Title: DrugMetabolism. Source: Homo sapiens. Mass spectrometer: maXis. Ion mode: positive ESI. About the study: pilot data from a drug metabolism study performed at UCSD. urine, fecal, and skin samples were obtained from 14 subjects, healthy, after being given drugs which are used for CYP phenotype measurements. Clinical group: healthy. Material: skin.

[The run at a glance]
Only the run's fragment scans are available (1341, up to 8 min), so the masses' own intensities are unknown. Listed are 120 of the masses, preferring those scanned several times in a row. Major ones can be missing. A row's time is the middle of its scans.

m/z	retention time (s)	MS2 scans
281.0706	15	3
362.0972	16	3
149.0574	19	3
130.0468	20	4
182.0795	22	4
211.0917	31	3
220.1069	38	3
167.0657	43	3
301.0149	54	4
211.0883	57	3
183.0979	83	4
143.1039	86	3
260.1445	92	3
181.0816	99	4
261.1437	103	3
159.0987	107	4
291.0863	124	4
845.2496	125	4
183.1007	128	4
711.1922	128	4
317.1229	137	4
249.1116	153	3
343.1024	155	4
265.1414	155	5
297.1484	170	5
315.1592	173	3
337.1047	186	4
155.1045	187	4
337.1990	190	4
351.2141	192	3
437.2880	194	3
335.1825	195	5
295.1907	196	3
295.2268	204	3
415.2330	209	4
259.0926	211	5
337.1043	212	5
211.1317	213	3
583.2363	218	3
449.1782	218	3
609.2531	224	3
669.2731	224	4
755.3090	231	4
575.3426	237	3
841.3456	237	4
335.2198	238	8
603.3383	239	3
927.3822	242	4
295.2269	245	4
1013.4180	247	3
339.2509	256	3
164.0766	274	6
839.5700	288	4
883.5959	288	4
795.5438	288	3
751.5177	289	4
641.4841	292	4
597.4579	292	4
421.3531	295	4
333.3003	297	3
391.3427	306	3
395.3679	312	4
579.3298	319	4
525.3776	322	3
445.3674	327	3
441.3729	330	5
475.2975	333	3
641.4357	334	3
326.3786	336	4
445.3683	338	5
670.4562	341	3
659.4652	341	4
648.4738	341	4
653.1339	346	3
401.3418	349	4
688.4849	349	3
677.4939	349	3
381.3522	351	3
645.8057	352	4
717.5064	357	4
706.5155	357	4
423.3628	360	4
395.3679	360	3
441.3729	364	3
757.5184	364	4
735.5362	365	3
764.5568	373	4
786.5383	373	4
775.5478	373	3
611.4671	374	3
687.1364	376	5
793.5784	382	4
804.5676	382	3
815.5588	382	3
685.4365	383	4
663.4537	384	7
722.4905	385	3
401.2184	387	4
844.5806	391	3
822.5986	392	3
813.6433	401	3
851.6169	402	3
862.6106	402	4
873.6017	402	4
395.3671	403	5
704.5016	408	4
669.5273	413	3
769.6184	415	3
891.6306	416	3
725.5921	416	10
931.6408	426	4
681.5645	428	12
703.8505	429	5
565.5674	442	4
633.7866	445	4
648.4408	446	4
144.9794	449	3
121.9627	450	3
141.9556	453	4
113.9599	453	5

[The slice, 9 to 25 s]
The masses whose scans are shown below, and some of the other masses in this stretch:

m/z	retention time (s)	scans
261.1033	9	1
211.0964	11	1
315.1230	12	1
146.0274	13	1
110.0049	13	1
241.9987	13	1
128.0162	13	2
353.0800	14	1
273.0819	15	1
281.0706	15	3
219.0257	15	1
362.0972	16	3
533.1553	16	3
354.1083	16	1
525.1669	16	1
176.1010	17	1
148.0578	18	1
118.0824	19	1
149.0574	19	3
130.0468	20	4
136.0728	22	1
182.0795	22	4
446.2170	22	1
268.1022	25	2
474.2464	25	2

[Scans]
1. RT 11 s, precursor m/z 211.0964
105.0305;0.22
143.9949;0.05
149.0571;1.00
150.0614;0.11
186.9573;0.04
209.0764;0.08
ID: Composition C11H15O4+; not identified further. This scan alone may not settle the call. Some main peaks are unassigned, so the spectrum may be mixed.

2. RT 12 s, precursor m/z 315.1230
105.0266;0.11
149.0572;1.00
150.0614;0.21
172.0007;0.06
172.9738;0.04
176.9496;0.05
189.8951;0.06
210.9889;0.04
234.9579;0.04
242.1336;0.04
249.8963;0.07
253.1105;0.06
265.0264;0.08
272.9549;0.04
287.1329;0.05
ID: Tentative composition C18H19O5+. This scan alone may not settle the call. Some main peaks are unassigned, so the spectrum may be mixed.

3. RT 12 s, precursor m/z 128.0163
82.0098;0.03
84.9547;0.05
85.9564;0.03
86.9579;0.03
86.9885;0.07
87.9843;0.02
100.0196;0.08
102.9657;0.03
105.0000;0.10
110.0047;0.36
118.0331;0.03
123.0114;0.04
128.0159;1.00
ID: [M+H]+ of C5H5NOS; best candidate, uncertain: Pyrithione, On1ccccc1=S. Class: Pyridines and derivatives. This scan alone may not settle the call.
Peak formulas, by exact mass:
  86.9885 C3H3OS+ (loss of C2H3N)
  87.9843 C2H2NOS+ (loss of C3H4)
  100.0196 C4H6NS+ (loss of CO)
  110.0047 C5H4NS+ (loss of H2O)
  128.0159 C5H6NOS+ (precursor)
Candidates for C5H5NOS [M+H]+, with the chance of each:
  Pyrithione, On1ccccc1=S 62%
  something else 38%

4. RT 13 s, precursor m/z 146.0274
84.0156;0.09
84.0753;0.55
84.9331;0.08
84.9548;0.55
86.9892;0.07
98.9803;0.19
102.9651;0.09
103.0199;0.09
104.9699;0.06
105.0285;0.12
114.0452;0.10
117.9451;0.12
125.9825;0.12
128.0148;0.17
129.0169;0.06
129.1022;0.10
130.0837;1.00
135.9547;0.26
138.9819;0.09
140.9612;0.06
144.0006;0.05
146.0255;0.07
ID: Tentative composition C5H8NO2S+. This ion alone may not settle the call. Some main peaks are unassigned, so the spectrum may be mixed.

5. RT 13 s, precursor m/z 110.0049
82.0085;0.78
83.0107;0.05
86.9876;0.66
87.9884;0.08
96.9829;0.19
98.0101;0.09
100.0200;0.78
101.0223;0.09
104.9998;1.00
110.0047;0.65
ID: Elutes with scan 3, and together they fit one molecule, C5H5NOS, as [M+H]+ there and [M+H-H2O]+ here. So this ion is probably C5H4NS+.

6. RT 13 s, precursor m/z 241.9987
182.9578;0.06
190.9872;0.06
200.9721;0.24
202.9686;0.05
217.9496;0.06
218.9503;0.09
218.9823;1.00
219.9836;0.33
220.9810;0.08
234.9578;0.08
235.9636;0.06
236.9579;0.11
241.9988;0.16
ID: Reads as inorganic or metal-containing ion.

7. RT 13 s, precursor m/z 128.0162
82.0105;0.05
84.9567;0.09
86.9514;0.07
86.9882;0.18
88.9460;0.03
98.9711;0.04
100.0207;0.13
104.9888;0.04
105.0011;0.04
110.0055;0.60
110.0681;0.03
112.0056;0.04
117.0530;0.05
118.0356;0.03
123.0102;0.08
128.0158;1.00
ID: Composition C5H6NOS+; not identified further.
Peak formulas, by exact mass:
  86.9882 C3H3OS+ (loss of C2H3N)
  100.0207 C4H6NS+ (loss of CO)
  110.0055 C5H4NS+ (loss of H2O)
  128.0158 C5H6NOS+ (precursor)

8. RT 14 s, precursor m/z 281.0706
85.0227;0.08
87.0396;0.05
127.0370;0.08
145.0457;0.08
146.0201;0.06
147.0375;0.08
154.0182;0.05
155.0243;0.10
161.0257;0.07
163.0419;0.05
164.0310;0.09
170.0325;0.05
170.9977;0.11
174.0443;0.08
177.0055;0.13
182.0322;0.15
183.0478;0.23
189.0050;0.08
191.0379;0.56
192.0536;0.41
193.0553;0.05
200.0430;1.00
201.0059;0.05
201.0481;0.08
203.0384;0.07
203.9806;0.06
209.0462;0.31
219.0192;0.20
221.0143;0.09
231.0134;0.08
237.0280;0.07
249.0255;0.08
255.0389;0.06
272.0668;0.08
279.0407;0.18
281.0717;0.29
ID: Probably not a sample metabolite as such: calcium adduct ion, CaC12H17O5+.

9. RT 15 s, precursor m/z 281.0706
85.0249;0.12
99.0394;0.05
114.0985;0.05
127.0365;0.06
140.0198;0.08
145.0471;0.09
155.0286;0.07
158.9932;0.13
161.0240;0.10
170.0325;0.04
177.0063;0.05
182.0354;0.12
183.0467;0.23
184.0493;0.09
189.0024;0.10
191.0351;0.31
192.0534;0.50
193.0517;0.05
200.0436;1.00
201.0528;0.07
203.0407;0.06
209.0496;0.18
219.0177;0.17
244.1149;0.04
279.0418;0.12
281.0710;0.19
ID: Probably not a sample metabolite as such: calcium adduct ion, CaC12H17O5+.

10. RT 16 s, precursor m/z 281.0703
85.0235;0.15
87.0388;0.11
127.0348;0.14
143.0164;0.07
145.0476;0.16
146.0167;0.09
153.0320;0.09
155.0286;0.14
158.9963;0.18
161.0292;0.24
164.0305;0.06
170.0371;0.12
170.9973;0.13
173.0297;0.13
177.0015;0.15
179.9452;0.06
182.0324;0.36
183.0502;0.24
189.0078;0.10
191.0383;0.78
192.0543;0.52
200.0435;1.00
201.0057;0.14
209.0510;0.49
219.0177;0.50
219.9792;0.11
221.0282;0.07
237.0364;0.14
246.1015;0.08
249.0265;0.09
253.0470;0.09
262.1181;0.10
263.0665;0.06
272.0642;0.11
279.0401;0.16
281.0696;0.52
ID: Probably not a sample metabolite as such: calcium adduct ion, CaC12H17O5+.

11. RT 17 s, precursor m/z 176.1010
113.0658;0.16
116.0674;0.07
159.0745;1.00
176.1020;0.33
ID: [M+H]+ of C6H13N3O3; best candidate, uncertain: Citrulline, NC(=O)NCCCC(N)C(=O)O. Class: Carboxylic acids and derivatives. This scan alone may not settle the call.
Peak formulas, by exact mass:
  159.0745 C6H11N2O3+ (loss of NH3)
  176.1020 C6H14N3O3+ (precursor)
Candidates for C6H13N3O3 [M+H]+, with the chance of each:
  Citrulline, NC(=O)NCCCC(N)C(=O)O 68%
  something else 32%

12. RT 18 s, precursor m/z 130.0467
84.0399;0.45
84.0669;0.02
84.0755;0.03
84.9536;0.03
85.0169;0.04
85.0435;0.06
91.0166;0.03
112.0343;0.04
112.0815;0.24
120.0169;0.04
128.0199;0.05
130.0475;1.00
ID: Composition C3H9NNaO3+; not identified further. This scan alone may not settle the call.
Peak formulas, by exact mass:
  84.0399 C2H7NNaO+ (loss of CH2O2)
  130.0475 C3H9NNaO3+ (precursor)

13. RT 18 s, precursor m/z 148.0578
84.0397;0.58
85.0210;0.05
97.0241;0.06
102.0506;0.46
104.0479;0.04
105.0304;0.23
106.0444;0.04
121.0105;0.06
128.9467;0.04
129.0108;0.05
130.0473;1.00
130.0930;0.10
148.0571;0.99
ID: Composition C3H11NNaO4+; not identified further. This ion alone may not settle the call.

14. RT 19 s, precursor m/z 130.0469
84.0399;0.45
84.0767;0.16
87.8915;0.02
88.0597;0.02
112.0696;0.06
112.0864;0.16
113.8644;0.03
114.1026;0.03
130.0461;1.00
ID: Composition C3H9NNaO3+; not identified further. This scan alone may not settle the call.
Peak formulas, by exact mass:
  84.0399 C2H7NNaO+ (loss of CH2O2)
  130.0461 C3H9NNaO3+ (precursor)

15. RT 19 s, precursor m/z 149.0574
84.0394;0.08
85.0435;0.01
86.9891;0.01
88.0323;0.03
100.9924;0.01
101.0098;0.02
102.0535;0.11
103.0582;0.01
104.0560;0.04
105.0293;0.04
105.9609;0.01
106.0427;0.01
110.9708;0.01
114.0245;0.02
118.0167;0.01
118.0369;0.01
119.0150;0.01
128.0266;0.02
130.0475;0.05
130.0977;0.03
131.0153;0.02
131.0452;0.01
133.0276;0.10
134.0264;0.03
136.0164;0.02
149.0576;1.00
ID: Precursor loses H2O to 131.0452. No confident formula. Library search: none.

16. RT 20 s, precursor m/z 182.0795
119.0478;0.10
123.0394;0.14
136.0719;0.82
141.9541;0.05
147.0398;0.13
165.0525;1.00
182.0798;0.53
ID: Putatively Tyrosine (C9H11NO3, [M+H]+): c1cc(O)ccc1CC(N)C(=O)O Isomers are not excluded. Class: Carboxylic acids and derivatives.
Peak formulas, by exact mass:
  119.0478 C8H7O+ (loss of CH5NO2)
  165.0525 C9H9O3+ (loss of NH3)
  182.0798 C9H12NO3+ (precursor)

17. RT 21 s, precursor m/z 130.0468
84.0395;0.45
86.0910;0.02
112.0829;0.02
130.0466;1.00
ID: Composition C3H9NNaO3+; not identified further. This scan alone may not settle the call.

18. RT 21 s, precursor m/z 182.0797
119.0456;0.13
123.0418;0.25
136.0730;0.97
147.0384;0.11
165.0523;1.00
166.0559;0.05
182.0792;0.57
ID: C9H11NO3, seen as [M+H]+. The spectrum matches Tyrosine, NC(Cc1ccc(O)cc1)C(=O)O (MSI level 2). Compound class: Carboxylic acids and derivatives.
Peak formulas, by exact mass:
  123.0418 C7H7O2+ (loss of C2H5NO)
  165.0523 C9H9O3+ (loss of NH3)
  182.0792 C9H12NO3+ (precursor)

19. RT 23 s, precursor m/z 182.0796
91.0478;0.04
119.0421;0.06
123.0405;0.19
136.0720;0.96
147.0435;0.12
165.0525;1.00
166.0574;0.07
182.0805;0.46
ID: Composition C9H12NO3+; not identified further. This scan alone may not settle the call.

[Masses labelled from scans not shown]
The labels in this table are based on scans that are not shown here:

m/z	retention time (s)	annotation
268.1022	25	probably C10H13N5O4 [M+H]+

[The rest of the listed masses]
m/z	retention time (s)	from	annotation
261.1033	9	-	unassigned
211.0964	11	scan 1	probably C11H15O4+ (the spectrum may be mixed)
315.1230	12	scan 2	tentatively C18H19O5+ (the spectrum may be mixed)
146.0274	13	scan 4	tentatively C5H8NO2S+ (the spectrum may be mixed)
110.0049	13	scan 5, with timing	probably [M+H-H2O]+ of the molecule that gives 128.0162 (tentatively Pyrithione)
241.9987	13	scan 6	probably an inorganic or metal-containing ion
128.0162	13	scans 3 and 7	tentatively Pyrithione, C5H5NOS [M+H]+
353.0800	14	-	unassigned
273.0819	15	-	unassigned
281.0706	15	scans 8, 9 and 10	probably a calcium adduct ion
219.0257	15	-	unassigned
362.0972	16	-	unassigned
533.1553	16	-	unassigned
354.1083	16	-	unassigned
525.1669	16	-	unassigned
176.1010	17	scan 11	tentatively Citrulline, C6H13N3O3 [M+H]+
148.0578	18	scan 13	probably C3H11NNaO4+
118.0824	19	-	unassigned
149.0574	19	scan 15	unassigned
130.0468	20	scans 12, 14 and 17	probably C3H9NNaO3+
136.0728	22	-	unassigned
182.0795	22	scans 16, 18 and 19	putatively Tyrosine, C9H11NO3 [M+H]+
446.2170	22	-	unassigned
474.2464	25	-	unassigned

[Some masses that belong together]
- At 13 s, 2 masses probably come from one molecule, tentatively Pyrithione (C5H5NOS): 128.0162 [M+H]+ and 110.0049 [M+H-H2O]+.